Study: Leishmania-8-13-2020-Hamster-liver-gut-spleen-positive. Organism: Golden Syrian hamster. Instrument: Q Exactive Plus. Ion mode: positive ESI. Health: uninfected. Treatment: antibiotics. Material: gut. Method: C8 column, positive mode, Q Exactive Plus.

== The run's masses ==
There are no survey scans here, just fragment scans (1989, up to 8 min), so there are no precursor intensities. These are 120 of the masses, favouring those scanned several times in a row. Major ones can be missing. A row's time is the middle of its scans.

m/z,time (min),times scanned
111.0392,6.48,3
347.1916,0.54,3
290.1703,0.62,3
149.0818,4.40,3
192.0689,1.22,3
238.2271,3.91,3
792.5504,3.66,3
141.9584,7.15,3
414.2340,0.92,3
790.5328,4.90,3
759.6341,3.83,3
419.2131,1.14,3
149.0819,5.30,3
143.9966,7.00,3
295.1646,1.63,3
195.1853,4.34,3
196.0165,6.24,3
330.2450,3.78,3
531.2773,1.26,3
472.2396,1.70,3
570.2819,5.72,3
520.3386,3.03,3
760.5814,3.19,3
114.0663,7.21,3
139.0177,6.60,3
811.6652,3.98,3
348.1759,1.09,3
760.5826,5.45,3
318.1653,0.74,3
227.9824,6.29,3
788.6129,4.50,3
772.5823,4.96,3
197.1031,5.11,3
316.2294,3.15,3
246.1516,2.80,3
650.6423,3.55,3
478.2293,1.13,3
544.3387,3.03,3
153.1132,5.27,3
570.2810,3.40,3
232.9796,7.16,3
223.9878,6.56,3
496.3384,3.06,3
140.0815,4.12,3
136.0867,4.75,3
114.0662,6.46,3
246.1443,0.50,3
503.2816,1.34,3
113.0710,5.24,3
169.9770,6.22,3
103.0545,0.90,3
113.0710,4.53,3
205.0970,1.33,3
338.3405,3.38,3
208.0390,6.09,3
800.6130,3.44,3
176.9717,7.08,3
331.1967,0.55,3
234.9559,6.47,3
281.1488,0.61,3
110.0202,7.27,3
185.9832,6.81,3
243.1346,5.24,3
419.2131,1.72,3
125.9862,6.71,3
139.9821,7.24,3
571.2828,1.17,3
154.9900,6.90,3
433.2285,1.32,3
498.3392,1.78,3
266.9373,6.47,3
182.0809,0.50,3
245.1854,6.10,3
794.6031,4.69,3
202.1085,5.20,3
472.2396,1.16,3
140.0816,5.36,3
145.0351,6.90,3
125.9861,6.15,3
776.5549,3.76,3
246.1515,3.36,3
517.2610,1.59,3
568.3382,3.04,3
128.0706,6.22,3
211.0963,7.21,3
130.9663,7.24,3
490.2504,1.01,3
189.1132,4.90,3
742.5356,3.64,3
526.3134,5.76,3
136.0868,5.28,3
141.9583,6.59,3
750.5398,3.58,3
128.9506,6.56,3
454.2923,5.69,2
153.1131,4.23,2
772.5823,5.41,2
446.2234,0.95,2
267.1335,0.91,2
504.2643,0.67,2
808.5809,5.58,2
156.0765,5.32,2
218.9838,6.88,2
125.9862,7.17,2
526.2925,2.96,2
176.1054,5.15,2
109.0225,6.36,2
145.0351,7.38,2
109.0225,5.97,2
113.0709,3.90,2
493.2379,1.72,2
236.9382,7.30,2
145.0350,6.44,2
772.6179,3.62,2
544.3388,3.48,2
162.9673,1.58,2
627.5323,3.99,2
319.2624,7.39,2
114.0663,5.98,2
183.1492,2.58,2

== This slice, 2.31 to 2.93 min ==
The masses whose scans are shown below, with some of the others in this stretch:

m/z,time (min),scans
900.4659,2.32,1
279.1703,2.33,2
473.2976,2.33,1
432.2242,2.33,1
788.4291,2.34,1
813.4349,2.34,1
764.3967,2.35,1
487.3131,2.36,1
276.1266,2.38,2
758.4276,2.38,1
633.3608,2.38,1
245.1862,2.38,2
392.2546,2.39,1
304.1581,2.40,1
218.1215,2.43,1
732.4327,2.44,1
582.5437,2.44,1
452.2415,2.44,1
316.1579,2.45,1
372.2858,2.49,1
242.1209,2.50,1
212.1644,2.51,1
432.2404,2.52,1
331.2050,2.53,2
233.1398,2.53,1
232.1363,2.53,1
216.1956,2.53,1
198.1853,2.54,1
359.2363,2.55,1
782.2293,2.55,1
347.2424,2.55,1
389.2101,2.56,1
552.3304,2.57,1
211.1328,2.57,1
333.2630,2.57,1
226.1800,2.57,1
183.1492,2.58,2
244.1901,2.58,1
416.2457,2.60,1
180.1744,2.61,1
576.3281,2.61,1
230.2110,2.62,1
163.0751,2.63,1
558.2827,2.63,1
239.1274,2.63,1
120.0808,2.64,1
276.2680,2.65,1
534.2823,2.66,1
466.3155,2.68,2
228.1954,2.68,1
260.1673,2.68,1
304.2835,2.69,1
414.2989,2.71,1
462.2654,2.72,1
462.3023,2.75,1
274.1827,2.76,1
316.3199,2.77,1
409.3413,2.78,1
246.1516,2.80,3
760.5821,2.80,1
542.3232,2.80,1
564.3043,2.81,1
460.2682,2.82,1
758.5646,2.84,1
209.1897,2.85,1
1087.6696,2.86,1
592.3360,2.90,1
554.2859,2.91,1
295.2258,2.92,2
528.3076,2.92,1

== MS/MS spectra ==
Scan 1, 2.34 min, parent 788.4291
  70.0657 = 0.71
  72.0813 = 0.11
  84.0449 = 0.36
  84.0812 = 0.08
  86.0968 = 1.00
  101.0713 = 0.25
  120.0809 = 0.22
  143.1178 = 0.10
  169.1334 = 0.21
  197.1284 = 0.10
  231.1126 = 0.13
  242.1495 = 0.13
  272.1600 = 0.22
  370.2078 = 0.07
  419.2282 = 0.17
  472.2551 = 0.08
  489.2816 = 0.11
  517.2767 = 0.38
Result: C37H58N9O10+; most likely C37H57N9O10 as [M+H]+. No structure assigned. Estimated probability 0.80. Likely class: Polypeptides.
Annotated peaks:
  m/z 231.1126 C13H15N2O2+
  m/z 197.1284 C10H17N2O2+
  m/z 169.1334 C9H17N2O+
  m/z 143.1178 C7H15N2O+
  m/z 120.0809 C8H10N+
  m/z 101.0713 C4H9N2O+
  m/z 86.0968 C5H12N+
  m/z 84.0812 C5H10N+
  m/z 84.0449 C4H6NO+
  m/z 72.0813 C4H10N+
  m/z 70.0657 C4H8N+

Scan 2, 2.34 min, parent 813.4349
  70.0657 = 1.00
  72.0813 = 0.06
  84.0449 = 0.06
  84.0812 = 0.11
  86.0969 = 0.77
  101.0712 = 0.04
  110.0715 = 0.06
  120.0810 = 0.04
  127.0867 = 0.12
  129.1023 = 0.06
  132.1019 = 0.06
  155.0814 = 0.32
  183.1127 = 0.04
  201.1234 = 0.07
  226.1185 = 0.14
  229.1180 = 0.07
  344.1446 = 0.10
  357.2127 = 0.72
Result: Ion formula probably C36H61N8O13+. Estimated probability 0.59.
Annotated peaks:
  m/z 229.1180 C10H17N2O4+
  m/z 226.1185 C10H16N3O3+
  m/z 201.1234 C9H17N2O3+
  m/z 155.0814 C7H11N2O2+
  m/z 132.1019 C6H14NO2+
  m/z 129.1023 C6H13N2O+
  m/z 127.0867 C6H11N2O+
  m/z 110.0715 C5H8N3+
  m/z 101.0712 C4H9N2O+
  m/z 86.0969 C5H12N+
  m/z 84.0812 C5H10N+
  m/z 84.0449 C4H6NO+
  m/z 72.0813 C4H10N+
  m/z 70.0657 C4H8N+

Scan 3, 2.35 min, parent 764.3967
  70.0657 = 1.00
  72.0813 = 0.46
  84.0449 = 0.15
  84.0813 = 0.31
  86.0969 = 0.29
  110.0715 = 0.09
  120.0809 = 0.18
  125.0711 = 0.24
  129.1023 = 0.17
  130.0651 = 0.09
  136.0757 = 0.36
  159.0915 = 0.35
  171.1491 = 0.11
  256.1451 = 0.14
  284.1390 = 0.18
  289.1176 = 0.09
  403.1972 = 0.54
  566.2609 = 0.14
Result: [M+H]+ of C39H53N7O9; probably CC(C)C(N)C(=O)NC(C(=O)NC(Cc1ccc(O)cc1)C(=O)N1CCCC1C(=O)NC(Cc1c[nH]c2ccccc12)C(=O)NC(C(=O)O)C(C)O)C(C)C or a near isomer. Estimated probability 0.75. Likely class: Polypeptides.
Annotated peaks:
  m/z 256.1451 C15H18N3O+
  m/z 171.1491 C9H19N2O+
  m/z 159.0915 C10H11N2+
  m/z 136.0757 C8H10NO+
  m/z 130.0651 C9H8N+
  m/z 129.1023 C6H13N2O+
  m/z 125.0711 C6H9N2O+
  m/z 120.0809 C8H10N+
  m/z 110.0715 C5H8N3+
  m/z 86.0969 C5H12N+
  m/z 84.0813 C5H10N+
  m/z 84.0449 C4H6NO+
  m/z 72.0813 C4H10N+
  m/z 70.0657 C4H8N+

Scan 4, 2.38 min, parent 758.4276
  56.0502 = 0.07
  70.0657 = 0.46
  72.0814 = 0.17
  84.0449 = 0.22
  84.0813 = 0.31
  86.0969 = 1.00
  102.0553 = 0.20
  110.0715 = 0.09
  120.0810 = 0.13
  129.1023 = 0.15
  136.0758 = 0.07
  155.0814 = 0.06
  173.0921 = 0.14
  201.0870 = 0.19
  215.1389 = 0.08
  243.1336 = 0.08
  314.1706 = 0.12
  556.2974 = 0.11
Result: Low-mass fragments fit 173.0921 C7H13N2O3+, 120.0810 C8H10N+, 110.0715 C5H8N3+, 102.0553 C4H8NO2+, 86.0969 C5H12N+, 84.0813 C5H10N+, 84.0449 C4H6NO+, 72.0814 C4H10N+, 70.0657 C4H8N+, 56.0502 C3H6N+.

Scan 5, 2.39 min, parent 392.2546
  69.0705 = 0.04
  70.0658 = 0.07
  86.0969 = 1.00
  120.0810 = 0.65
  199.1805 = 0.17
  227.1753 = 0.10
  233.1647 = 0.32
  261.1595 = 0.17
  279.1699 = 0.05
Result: C21H34N3O4+; most likely C21H33N3O4 as [M+H]+. No structure assigned. Estimated probability 0.97. Likely class: Polypeptides.
Candidates for C21H33N3O4 [M+H]+, with the chance of each:
  Leu-Leu-Phe, CC(C)CC(N)C(=O)NC(CC(C)C)C(=O)NC(Cc1ccccc1)C(=O)O 0.14
  Ile-Leu-Phe, CCC(C)C(N)C(=O)NC(CC(C)C)C(=O)NC(Cc1ccccc1)C(=O)O 0.05
  Ile-Ile-Phe, CCC(C)C(N)C(=O)NC(C(=O)NC(Cc1ccccc1)C(=O)O)C(C)CC 0.04
  Leu-Ile-Phe, CCC(C)C(NC(=O)C(N)CC(C)C)C(=O)NC(Cc1ccccc1)C(=O)O 0.03
  none of these 0.74
Annotated peaks:
  m/z 279.1699 C15H23N2O3+ loss of C6H11NO
  m/z 261.1595 C15H21N2O2+ loss of C6H13NO2
  m/z 233.1647 C14H21N2O+ loss of C7H13NO3
  m/z 227.1753 C12H23N2O2+ loss of C9H11NO2
  m/z 199.1805 C11H23N2O+ loss of C10H11NO3
  m/z 120.0810 C8H10N+
  m/z 86.0969 C5H12N+
  m/z 70.0658 C4H8N+
  m/z 69.0705 C5H9+

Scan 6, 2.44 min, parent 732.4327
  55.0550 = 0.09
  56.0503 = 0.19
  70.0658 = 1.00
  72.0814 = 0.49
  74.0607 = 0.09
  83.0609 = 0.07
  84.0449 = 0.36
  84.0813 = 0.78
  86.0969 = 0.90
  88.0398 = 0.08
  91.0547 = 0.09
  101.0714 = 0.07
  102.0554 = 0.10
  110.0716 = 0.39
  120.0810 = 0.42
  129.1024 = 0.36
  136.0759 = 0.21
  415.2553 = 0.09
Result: Low-mass fragments fit 120.0810 C8H10N+, 102.0554 C4H8NO2+, 101.0714 C4H9N2O+, 91.0547 C7H7+, 88.0398 C3H6NO2+, 86.0969 C5H12N+, 84.0813 C5H10N+, 84.0449 C4H6NO+, 83.0609 C4H7N2+, 74.0607 C3H8NO+, 72.0814 C4H10N+, 70.0658 C4H8N+, 56.0503 C3H6N+, 55.0550 C4H7+.

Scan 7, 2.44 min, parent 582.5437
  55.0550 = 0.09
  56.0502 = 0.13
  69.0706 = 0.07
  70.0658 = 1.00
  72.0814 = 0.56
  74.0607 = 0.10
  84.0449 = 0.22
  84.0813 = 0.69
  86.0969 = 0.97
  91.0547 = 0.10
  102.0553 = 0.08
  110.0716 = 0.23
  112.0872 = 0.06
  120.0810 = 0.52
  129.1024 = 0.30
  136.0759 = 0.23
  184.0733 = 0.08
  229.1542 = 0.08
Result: Tentative formulas, best first: C36H72NO4+ 0.82. Assuming C36H72NO4+: fragment formulas: 91.0547 C7H7+, 69.0706 C5H9+, 55.0550 C4H7+.

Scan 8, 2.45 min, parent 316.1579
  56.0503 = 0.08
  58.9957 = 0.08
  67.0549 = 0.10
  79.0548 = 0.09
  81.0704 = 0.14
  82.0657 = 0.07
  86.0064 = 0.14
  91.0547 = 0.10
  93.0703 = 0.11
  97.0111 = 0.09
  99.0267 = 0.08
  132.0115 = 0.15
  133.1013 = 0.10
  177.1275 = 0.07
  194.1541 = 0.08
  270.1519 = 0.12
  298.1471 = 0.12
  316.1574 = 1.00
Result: C15H26NO4S+; most likely C15H25NO4S as [M+H]+. No structure assigned. Estimated probability 0.78. Likely class: Carboxylic acids and derivatives.
Candidates for C15H25NO4S [M+H]+, with the chance of each:
  O=C(O)CCCCCCC=CCCC1NC(C(=O)O)CS1 (in silico) 0.11
  none of these 0.89
Annotated peaks:
  m/z 316.1574 C15H26NO4S+ (precursor)
  m/z 298.1471 C15H24NO3S+ loss of H2O
  m/z 270.1519 C14H24NO2S+ loss of CH2O2
  m/z 194.1541 C12H20NO+ loss of C3H6O3S
  m/z 177.1275 C12H17O+ loss of C3H9NO3S
  m/z 133.1013 C10H13+ loss of C5H13NO4S
  m/z 132.0115 C4H6NO2S+ loss of C11H20O2
  m/z 99.0267 C5H7S+
  m/z 97.0111 C5H5S+
  m/z 93.0703 C7H9+
  m/z 91.0547 C7H7+
  m/z 86.0064 C3H4NS+
  m/z 82.0657 C5H8N+
  m/z 81.0704 C6H9+
  m/z 79.0548 C6H7+
  m/z 67.0549 C5H7+
  m/z 58.9957 C2H3S+
  m/z 56.0503 C3H6N+

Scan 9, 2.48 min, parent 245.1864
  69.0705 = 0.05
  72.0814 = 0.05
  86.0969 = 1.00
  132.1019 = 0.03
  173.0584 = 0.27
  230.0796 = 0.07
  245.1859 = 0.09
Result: [M+H]+ of C12H24N2O3; probably H-Leu-Ile-OH, CCC(C)C(NC(=O)C(N)CC(C)C)C(=O)O or a near isomer. Estimated probability 0.71. Likely class: Carboxylic acids and derivatives.
Candidates for C12H24N2O3 [M+H]+, with the chance of each:
  H-Leu-Ile-OH, CCC(C)C(NC(=O)C(N)CC(C)C)C(=O)O 0.05
  Leucylleucine, CC(C)CC(N)C(=O)NC(CC(C)C)C(=O)O 0.05
  H-Ile-Leu-OH, CCC(C)C(N)C(=O)NC(CC(C)C)C(=O)O 0.05
  Isoleucylisoleucine, CCC(C)C(N)C(=O)NC(C(=O)O)C(C)CC 0.04
  none of these 0.81
Annotated peaks:
  m/z 245.1859 C12H25N2O3+ (precursor)
  m/z 86.0969 C5H12N+ loss of C7H13NO3
  m/z 72.0814 C4H10N+ loss of C8H15NO3
  m/z 69.0705 C5H9+ loss of C7H16N2O3

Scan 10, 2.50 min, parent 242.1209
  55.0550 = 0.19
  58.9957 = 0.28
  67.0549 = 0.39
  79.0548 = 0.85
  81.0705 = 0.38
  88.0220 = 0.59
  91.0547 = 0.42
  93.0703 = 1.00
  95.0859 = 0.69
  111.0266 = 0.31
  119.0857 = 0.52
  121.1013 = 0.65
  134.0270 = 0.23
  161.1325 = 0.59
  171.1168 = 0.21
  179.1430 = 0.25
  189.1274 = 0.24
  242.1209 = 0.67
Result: Tentative formulas, best first: C12H20NO2S+ 0.79. If right, neutral C12H19NO2S, [M+H]+. Assuming C12H20NO2S+: assigned ions: 179.1430 C12H19O+, 161.1325 C12H17+, 134.0270 C4H8NO2S+, 121.1013 C9H13+, 119.0857 C9H11+, 111.0266 C6H7S+, 95.0859 C7H11+, 93.0703 C7H9+, 91.0547 C7H7+, 88.0220 C3H6NS+, 81.0705 C6H9+, 79.0548 C6H7+, 67.0549 C5H7+, 58.9957 C2H3S+, 55.0550 C4H7+.

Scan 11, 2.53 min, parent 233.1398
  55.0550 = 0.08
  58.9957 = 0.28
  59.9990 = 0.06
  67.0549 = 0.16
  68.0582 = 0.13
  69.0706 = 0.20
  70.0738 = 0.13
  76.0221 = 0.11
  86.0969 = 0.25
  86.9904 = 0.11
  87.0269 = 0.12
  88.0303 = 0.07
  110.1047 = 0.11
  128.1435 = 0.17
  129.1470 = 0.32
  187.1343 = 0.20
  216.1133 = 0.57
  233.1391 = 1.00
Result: The ion is C11H22NO2S+. Estimated probability 0.98. Likely class: Carboxylic acids and derivatives. The selected precursor is its M+1 isotope peak.

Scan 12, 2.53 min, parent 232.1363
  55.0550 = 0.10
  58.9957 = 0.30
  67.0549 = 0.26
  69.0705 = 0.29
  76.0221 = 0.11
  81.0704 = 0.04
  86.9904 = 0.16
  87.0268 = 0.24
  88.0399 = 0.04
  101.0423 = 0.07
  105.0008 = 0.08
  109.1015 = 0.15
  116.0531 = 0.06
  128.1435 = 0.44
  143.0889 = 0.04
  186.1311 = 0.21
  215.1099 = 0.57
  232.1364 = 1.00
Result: [M+H]+ of C11H21NO2S, probably 2-heptyl-1,3-thiazolidine-4-carboxylic acid, CCCCCCCC1NC(C(=O)O)CS1. Estimated probability 0.71. Likely class: Carboxylic acids and derivatives.
Candidates for C11H21NO2S [M+H]+, with the chance of each:
  2-heptyl-1,3-thiazolidine-4-carboxylic acid, CCCCCCCC1NC(C(=O)O)CS1 0.71
  2-heptan-3-yl-1,3-thiazolidine-4-carboxylic acid, CCCCC(CC)C1NC(C(=O)O)CS1 0.03
  none of these 0.26
Annotated peaks:
  m/z 232.1364 C11H22NO2S+ (precursor)
  m/z 215.1099 C11H19O2S+ loss of NH3
  m/z 186.1311 C10H20NS+ loss of CH2O2
  m/z 143.0889 C8H15S+ loss of C3H7NO2
  m/z 128.1435 C8H18N+ loss of C3H4O2S
  m/z 116.0531 C5H10NS+ loss of C6H12O2
  m/z 109.1015 C8H13+ loss of C3H9NO2S
  m/z 105.0008 C3H5O2S+ loss of C8H17N
  m/z 101.0423 C5H9S+ loss of C6H13NO2
  m/z 88.0399 C3H6NO2+ loss of C8H16S
  m/z 87.0268 C4H7S+ loss of C7H15NO2
  m/z 86.9904 C3H3OS+ loss of C8H19NO
  m/z 81.0704 C6H9+ loss of C5H13NO2S
  m/z 76.0221 C2H6NS+ loss of C9H16O2
  m/z 69.0705 C5H9+ loss of C6H13NO2S
  m/z 67.0549 C5H7+ loss of C6H15NO2S
  m/z 58.9957 C2H3S+ loss of C9H19NO2
  m/z 55.0550 C4H7+ loss of C7H15NO2S

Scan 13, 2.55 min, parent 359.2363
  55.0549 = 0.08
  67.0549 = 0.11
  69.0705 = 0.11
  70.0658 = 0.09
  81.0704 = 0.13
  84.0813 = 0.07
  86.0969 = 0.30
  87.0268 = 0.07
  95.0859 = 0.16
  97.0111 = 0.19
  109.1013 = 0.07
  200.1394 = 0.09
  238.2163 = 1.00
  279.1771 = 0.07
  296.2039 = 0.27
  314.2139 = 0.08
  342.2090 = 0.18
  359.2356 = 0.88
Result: Tentative formulas, best first: C18H35N2O3S+ 0.70. If right, neutral C18H34N2O3S, [M+H]+. Assuming C18H35N2O3S+: fragment formulas: 342.2090 C18H32NO3S+, 296.2039 C17H30NOS+, 279.1771 C17H27OS+, 238.2163 C15H28NO+, 109.1013 C8H13+, 97.0111 C5H5S+, 95.0859 C7H11+, 87.0268 C4H7S+, 86.0969 C5H12N+, 84.0813 C5H10N+, 81.0704 C6H9+, 70.0658 C4H8N+, 69.0705 C5H9+, 67.0549 C5H7+, 55.0549 C4H7+.

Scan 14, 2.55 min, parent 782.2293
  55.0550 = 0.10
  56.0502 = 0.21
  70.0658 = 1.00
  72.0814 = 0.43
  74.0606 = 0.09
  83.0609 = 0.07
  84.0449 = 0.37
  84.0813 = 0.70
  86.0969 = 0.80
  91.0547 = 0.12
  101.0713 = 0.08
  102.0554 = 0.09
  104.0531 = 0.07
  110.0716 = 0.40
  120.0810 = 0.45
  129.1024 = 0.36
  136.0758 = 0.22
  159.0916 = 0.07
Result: Low-mass fragments fit 159.0916 C10H11N2+, 120.0810 C8H10N+, 110.0716 C5H8N3+, 102.0554 C4H8NO2+, 101.0713 C4H9N2O+, 91.0547 C7H7+, 86.0969 C5H12N+, 84.0813 C5H10N+, 84.0449 C4H6NO+, 83.0609 C4H7N2+, 74.0606 C3H8NO+, 72.0814 C4H10N+, 70.0658 C4H8N+, 56.0502 C3H6N+, 55.0550 C4H7+.

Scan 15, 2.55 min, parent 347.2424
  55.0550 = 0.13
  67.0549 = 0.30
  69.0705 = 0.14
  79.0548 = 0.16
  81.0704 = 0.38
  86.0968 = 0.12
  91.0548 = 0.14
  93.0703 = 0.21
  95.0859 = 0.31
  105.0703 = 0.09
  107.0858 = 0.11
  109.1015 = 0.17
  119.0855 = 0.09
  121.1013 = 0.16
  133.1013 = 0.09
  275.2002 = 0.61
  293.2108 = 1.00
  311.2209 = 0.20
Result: Low-mass fragments fit 133.1013 C10H13+, 121.1013 C9H13+, 119.0855 C9H11+, 109.1015 C8H13+, 107.0858 C8H11+, 105.0703 C8H9+, 95.0859 C7H11+, 93.0703 C7H9+, 91.0548 C7H7+, 86.0968 C5H12N+, 81.0704 C6H9+, 79.0548 C6H7+, 69.0705 C5H9+, 67.0549 C5H7+, 55.0550 C4H7+.

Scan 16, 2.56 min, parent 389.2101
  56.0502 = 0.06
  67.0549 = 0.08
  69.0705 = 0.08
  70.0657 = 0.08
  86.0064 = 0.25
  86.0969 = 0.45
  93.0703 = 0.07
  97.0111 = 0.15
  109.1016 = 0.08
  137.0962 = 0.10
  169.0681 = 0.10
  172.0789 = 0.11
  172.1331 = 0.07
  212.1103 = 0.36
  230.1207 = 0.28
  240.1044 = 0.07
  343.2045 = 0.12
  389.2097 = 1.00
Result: C18H33N2O5S+; most likely C18H32N2O5S as [M+H]+. No structure assigned. Estimated probability 0.82. Likely class: Carboxylic acids and derivatives.
Annotated peaks:
  m/z 389.2097 C18H33N2O5S+ (precursor)
  m/z 343.2045 C17H31N2O3S+ loss of CH2O2
  m/z 230.1207 C11H20NO2S+ loss of C7H13NO3
  m/z 212.1103 C11H18NOS+ loss of C7H15NO4
  m/z 172.1331 C9H18NO2+
  m/z 172.0789 C8H14NOS+
  m/z 169.0681 C9H13OS+
  m/z 137.0962 C9H13O+
  m/z 109.1016 C8H13+
  m/z 97.0111 C5H5S+
  m/z 93.0703 C7H9+
  m/z 86.0969 C5H12N+
  m/z 86.0064 C3H4NS+
  m/z 70.0657 C4H8N+
  m/z 69.0705 C5H9+
  m/z 67.0549 C5H7+
  m/z 56.0502 C3H6N+

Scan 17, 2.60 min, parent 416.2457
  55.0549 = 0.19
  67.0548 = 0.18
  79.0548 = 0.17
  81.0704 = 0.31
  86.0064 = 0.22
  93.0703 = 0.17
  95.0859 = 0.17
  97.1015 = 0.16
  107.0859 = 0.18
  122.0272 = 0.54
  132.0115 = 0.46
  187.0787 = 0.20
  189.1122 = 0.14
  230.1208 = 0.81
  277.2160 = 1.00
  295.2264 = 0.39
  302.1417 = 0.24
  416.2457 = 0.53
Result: C21H38NO5S+; most likely C21H37NO5S as [M+H]+. No structure assigned. Estimated probability 0.74.
Annotated peaks:
  m/z 416.2457 C21H38NO5S+ (precursor)
  m/z 302.1417 C14H24NO4S+ loss of C7H14O
  m/z 295.2264 C18H31O3+ loss of C3H7NO2S
  m/z 277.2160 C18H29O2+ loss of C3H9NO3S
  m/z 230.1208 C11H20NO2S+ loss of C10H18O3
  m/z 189.1122 C9H17O4+
  m/z 187.0787 C9H15O2S+
  m/z 132.0115 C4H6NO2S+
  m/z 122.0272 C3H8NO2S+
  m/z 107.0859 C8H11+
  m/z 97.1015 C7H13+
  m/z 95.0859 C7H11+
  m/z 93.0703 C7H9+
  m/z 86.0064 C3H4NS+
  m/z 81.0704 C6H9+
  m/z 79.0548 C6H7+
  m/z 67.0548 C5H7+
  m/z 55.0549 C4H7+

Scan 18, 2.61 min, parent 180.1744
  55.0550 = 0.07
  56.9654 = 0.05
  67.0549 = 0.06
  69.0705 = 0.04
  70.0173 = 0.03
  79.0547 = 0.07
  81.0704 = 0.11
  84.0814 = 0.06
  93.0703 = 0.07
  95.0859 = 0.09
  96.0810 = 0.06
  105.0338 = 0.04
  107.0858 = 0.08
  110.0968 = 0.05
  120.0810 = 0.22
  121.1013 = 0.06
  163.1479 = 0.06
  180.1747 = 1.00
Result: The ion is C12H22N+. Possibly formed in the source. Estimated probability 1.00.
Annotated peaks:
  m/z 180.1747 C12H22N+ (precursor)
  m/z 163.1479 C12H19+ loss of NH3
  m/z 121.1013 C9H13+ loss of C3H9N
  m/z 110.0968 C7H12N+ loss of C5H10
  m/z 107.0858 C8H11+ loss of C4H11N
  m/z 96.0810 C6H10N+ loss of C6H12
  m/z 95.0859 C7H11+ loss of C5H11N
  m/z 93.0703 C7H9+ loss of C5H13N
  m/z 84.0814 C5H10N+ loss of C7H12
  m/z 81.0704 C6H9+ loss of C6H13N
  m/z 79.0547 C6H7+ loss of C6H15N
  m/z 69.0705 C5H9+ loss of C7H13N
  m/z 67.0549 C5H7+ loss of C7H15N
  m/z 55.0550 C4H7+ loss of C8H15N

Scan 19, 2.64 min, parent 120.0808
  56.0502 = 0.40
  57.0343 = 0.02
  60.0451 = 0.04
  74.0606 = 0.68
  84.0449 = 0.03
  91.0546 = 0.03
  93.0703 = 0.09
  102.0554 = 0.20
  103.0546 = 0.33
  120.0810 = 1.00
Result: The ion is C8H10N+.

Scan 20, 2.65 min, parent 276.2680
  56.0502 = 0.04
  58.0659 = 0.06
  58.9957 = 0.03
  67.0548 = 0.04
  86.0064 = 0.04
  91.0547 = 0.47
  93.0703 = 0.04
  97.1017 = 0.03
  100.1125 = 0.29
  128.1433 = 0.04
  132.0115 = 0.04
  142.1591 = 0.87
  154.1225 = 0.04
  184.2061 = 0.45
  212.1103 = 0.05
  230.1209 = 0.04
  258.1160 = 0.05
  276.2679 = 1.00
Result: Tentatively Benzyl-tributylammonium, CCCC[N+](CCCC)(CCCC)Cc1ccccc1 (C19H34N, [M]+). Estimated probability 0.57. Likely class: Benzene and substituted derivatives.
Candidates for C19H34N [M]+, with the chance of each:
  Benzyl-tributylammonium, CCCC[N+](CCCC)(CCCC)Cc1ccccc1 0.57
  none of these 0.43
Annotated peaks:
  m/z 276.2679 C19H34N+ (precursor)
  m/z 184.2061 C12H26N+ loss of C7H8
  m/z 142.1591 C9H20N+ loss of C10H14
  m/z 128.1433 C8H18N+ loss of C11H16
  m/z 100.1125 C6H14N+ loss of C13H20
  m/z 93.0703 C7H9+ loss of C12H25N
  m/z 91.0547 C7H7+ loss of C12H27N
  m/z 67.0548 C5H7+
  m/z 58.0659 C3H8N+
  m/z 56.0502 C3H6N+

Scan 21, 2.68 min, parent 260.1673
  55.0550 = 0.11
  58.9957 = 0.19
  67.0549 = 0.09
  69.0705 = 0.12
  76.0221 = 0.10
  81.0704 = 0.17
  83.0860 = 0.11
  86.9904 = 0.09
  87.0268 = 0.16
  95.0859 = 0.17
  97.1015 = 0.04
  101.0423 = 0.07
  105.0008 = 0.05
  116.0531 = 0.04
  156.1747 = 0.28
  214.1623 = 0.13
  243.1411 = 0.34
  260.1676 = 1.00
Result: Tentatively 2-nonyl-1,3-thiazolidine-4-carboxylic acid, CCCCCCCCCC1NC(C(=O)O)CS1 (C13H25NO2S, [M+H]+). Estimated probability 0.57. Likely class: Carboxylic acids and derivatives.
Candidates for C13H25NO2S [M+H]+, with the chance of each:
  2-nonyl-1,3-thiazolidine-4-carboxylic acid, CCCCCCCCCC1NC(C(=O)O)CS1 0.57
  none of these 0.43
Annotated peaks:
  m/z 260.1676 C13H26NO2S+ (precursor)
  m/z 243.1411 C13H23O2S+ loss of NH3
  m/z 214.1623 C12H24NS+ loss of CH2O2
  m/z 156.1747 C10H22N+ loss of C3H4O2S
  m/z 116.0531 C5H10NS+ loss of C8H16O2
  m/z 105.0008 C3H5O2S+ loss of C10H21N
  m/z 101.0423 C5H9S+ loss of C8H17NO2
  m/z 97.1015 C7H13+ loss of C6H13NO2S
  m/z 95.0859 C7H11+ loss of C6H15NO2S
  m/z 87.0268 C4H7S+ loss of C9H19NO2
  m/z 86.9904 C3H3OS+ loss of C10H23NO
  m/z 83.0860 C6H11+ loss of C7H15NO2S
  m/z 81.0704 C6H9+ loss of C7H17NO2S
  m/z 76.0221 C2H6NS+ loss of C11H20O2
  m/z 69.0705 C5H9+ loss of C8H17NO2S
  m/z 67.0549 C5H7+ loss of C8H19NO2S
  m/z 58.9957 C2H3S+
  m/z 55.0550 C4H7+

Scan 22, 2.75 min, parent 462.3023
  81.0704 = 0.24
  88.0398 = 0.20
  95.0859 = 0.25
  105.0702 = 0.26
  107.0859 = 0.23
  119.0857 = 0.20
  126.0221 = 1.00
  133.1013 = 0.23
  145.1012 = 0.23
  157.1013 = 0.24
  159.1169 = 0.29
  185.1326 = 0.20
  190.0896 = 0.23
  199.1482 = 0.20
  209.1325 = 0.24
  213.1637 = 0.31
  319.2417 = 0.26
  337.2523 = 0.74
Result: Tentative formulas, best first: C27H44NO3S+ 0.86. Assuming C27H44NO3S+: assigned ions: 337.2523 C24H33O+, 319.2417 C24H31+, 213.1637 C16H21+, 209.1325 C16H17+, 199.1482 C15H19+, 190.0896 C8H16NO2S+, 185.1326 C14H17+, 159.1169 C12H15+, 157.1013 C12H13+, 145.1012 C11H13+, 133.1013 C10H13+, 126.0221 C2H8NO3S+, 119.0857 C9H11+, 107.0859 C8H11+, 105.0702 C8H9+, 95.0859 C7H11+, 88.0398 C3H6NO2+, 81.0704 C6H9+.

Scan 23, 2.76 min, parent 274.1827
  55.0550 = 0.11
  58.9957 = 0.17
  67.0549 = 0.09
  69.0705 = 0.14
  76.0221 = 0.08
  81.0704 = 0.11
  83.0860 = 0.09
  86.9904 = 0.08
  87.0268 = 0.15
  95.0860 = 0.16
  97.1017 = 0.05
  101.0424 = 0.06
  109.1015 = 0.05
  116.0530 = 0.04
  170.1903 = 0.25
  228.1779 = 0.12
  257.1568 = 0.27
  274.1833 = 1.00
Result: Tentatively 2-decyl-1,3-thiazolidine-4-carboxylic acid, CCCCCCCCCCC1NC(C(=O)O)CS1 or a related isomer (C14H27NO2S, [M+H]+). Estimated probability 0.59. Likely class: Carboxylic acids and derivatives.
Annotated peaks:
  m/z 274.1833 C14H28NO2S+ (precursor)
  m/z 257.1568 C14H25O2S+ loss of NH3
  m/z 228.1779 C13H26NS+ loss of CH2O2
  m/z 170.1903 C11H24N+ loss of C3H4O2S
  m/z 116.0530 C5H10NS+ loss of C9H18O2
  m/z 109.1015 C8H13+ loss of C6H15NO2S
  m/z 101.0424 C5H9S+ loss of C9H19NO2
  m/z 97.1017 C7H13+ loss of C7H15NO2S
  m/z 95.0860 C7H11+ loss of C7H17NO2S
  m/z 87.0268 C4H7S+ loss of C10H21NO2
  m/z 86.9904 C3H3OS+ loss of C11H25NO
  m/z 83.0860 C6H11+ loss of C8H17NO2S
  m/z 81.0704 C6H9+ loss of C8H19NO2S
  m/z 76.0221 C2H6NS+ loss of C12H22O2
  m/z 69.0705 C5H9+
  m/z 67.0549 C5H7+
  m/z 58.9957 C2H3S+
  m/z 55.0550 C4H7+

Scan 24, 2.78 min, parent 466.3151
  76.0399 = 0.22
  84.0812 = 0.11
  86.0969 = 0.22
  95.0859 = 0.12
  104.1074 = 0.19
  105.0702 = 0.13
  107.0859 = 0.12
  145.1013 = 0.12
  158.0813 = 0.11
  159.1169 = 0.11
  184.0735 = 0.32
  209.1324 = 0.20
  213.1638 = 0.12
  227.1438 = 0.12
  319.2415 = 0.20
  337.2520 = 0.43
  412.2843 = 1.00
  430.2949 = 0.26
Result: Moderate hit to glycocholic acid, C1(O)CC2C(C(O)CC3CC(O)CCC32C)C2CCC(C(C)CCC(=O)NCC(=O)O)C12C; C26H43NO6 as [M+H]+. The formula is firmer than the structure. Compound class: Lipids and lipid-like molecules / Steroids and steroid derivatives.
Annotated peaks:
  m/z 430.2949 C26H40NO4+ loss of 2 H2O
  m/z 412.2843 C26H38NO3+ loss of 3 H2O
  m/z 337.2520 C24H33O+
  m/z 319.2415 C24H31+
  m/z 227.1438 C16H19O+
  m/z 213.1638 C16H21+
  m/z 209.1324 C16H17+
  m/z 159.1169 C12H15+
  m/z 158.0813 C7H12NO3+
  m/z 145.1013 C11H13+
  m/z 107.0859 C8H11+
  m/z 105.0702 C8H9+
  m/z 95.0859 C7H11+
  m/z 76.0399 C2H6NO2+

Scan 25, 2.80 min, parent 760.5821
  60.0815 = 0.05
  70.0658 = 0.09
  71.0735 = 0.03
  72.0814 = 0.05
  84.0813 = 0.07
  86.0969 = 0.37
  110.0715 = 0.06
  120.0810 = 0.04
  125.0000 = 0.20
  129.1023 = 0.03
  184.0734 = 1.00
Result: Level 3: PC 34:1 | C42H82NO8P | [M+H]+.
Annotated peaks:
  m/z 184.0734 C5H15NO4P+
  m/z 125.0000 C2H6O4P+
  m/z 86.0969 C5H12N+
  m/z 84.0813 C5H10N+
  m/z 72.0814 C4H10N+
  m/z 70.0658 C4H8N+
  m/z 60.0815 C3H10N+

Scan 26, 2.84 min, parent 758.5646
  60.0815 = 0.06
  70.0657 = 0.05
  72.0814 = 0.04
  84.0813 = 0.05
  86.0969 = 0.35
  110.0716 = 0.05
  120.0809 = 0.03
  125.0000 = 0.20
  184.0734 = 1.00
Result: Fragments are those of a phosphatidylcholine. Mass fits PC 34:2, C42H80NO8P, as [M+H]+.
Annotated peaks:
  m/z 184.0734 C5H15NO4P+
  m/z 125.0000 C2H6O4P+
  m/z 86.0969 C5H12N+
  m/z 84.0813 C5H10N+
  m/z 70.0657 C4H8N+
  m/z 60.0815 C3H10N+

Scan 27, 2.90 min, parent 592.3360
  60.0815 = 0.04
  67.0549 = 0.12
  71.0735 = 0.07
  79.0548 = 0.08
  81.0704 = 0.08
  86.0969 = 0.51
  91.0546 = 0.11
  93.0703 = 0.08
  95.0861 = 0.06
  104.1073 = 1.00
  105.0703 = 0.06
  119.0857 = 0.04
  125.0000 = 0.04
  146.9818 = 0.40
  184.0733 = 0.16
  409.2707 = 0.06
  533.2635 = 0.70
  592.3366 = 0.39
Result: Likely the lipid LPC 22:5 (C30H52NO7P, [M+Na]+). Estimated probability 0.86.
Annotated peaks:
  m/z 592.3366 C30H52NNaO7P+ (precursor)
  m/z 533.2635 C27H43NaO7P+ loss of C3H9N
  m/z 146.9818 C2H5NaO4P+
  m/z 105.0703 C8H9+
  m/z 104.1073 C5H14NO+
  m/z 95.0861 C7H11+
  m/z 93.0703 C7H9+
  m/z 91.0546 C7H7+
  m/z 86.0969 C5H12N+
  m/z 81.0704 C6H9+
  m/z 79.0548 C6H7+
  m/z 67.0549 C5H7+
  m/z 60.0815 C3H10N+

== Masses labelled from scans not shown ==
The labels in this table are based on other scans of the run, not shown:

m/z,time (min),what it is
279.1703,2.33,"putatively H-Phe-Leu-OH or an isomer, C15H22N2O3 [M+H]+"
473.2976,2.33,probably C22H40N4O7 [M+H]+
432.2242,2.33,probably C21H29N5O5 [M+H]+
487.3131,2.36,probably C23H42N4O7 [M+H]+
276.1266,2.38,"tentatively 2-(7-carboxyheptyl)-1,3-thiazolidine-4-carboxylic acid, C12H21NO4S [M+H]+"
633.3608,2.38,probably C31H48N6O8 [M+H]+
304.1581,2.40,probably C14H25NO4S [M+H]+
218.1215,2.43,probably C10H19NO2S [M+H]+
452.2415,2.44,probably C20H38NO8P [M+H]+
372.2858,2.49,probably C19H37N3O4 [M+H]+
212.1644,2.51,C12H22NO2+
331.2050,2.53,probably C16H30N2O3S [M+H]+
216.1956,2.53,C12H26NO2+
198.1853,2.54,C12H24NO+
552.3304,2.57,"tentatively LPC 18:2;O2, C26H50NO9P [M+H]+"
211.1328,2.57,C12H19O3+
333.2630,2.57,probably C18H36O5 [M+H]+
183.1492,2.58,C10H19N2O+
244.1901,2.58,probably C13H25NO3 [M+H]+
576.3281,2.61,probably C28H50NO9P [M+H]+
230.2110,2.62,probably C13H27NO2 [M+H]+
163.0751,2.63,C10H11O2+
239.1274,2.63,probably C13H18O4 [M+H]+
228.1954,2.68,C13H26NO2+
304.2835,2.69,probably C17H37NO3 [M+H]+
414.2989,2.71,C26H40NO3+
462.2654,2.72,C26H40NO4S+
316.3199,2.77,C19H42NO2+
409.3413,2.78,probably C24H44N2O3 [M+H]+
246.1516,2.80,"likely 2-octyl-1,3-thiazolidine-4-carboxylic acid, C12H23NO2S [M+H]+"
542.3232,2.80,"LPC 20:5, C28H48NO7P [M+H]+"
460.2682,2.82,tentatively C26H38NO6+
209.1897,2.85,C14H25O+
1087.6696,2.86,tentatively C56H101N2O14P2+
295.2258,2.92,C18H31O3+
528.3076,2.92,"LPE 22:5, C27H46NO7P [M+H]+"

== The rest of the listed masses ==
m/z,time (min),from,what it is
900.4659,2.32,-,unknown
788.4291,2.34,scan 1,probably C37H57N9O10 [M+H]+
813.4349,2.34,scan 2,tentatively C36H61N8O13+
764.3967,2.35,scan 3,"likely CC(C)C(N)C(=O)NC(C(=O)NC(Cc1ccc(O)cc1)C(=O)N1CCCC1C(=O)NC(Cc1c[nH]c2ccccc12)C(=O)NC(C(=O)O)C(C)O)C(C)C or an isomer, C39H53N7O9 [M+H]+"
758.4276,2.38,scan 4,unknown
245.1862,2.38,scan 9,"likely H-Leu-Ile-OH or an isomer, C12H24N2O3 [M+H]+"
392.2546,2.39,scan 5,probably C21H33N3O4 [M+H]+
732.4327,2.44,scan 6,unknown
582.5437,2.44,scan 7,unknown
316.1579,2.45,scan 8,probably C15H25NO4S [M+H]+
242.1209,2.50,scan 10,unknown
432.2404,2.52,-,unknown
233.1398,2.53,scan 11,perhaps an isotope peak of C11H22NO2S+
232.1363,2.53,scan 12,"likely 2-heptyl-1,3-thiazolidine-4-carboxylic acid, C11H21NO2S [M+H]+"
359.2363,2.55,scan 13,unknown
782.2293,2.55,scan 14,unknown
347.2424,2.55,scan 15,unknown
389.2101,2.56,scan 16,probably C18H32N2O5S [M+H]+
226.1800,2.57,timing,probably [M+H-H2O]+ of the molecule that gives 244.1901 (C13H25NO3)
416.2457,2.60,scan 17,probably C21H37NO5S [M+H]+
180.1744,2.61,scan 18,C12H22N+
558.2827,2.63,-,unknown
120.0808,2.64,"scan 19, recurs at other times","probably C8H10N+ (perhaps background, or a peak's tail)"
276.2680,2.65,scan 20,"tentatively Benzyl-tributylammonium, C19H34N [M]+, usually a lab contaminant"
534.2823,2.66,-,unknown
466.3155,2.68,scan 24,"tentatively glycocholic acid or an isomer, C26H43NO6 [M+H]+"
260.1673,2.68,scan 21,"tentatively 2-nonyl-1,3-thiazolidine-4-carboxylic acid, C13H25NO2S [M+H]+"
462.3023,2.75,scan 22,unknown
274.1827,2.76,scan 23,"tentatively 2-decyl-1,3-thiazolidine-4-carboxylic acid or an isomer, C14H27NO2S [M+H]+"
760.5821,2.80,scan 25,"PC 34:1, C42H82NO8P [M+H]+"
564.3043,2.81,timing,probably [M+Na]+ of the molecule that gives 542.3232 (LPC 20:5)
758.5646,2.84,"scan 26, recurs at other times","PC 34:2, C42H80NO8P [M+H]+ (perhaps background, or a peak's tail)"
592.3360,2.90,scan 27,"likely LPC 22:5, C30H52NO7P [M+Na]+"
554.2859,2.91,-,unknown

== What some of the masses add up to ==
- At 2.58 min, 2 masses probably come from one molecule, C13H25NO3: 244.1901 [M+H]+ and 226.1800 [M+H-H2O]+.
- At 2.80 min, 2 masses probably come from one molecule, LPC 20:5 (C28H48NO7P): 542.3232 [M+H]+ and 564.3043 [M+Na]+.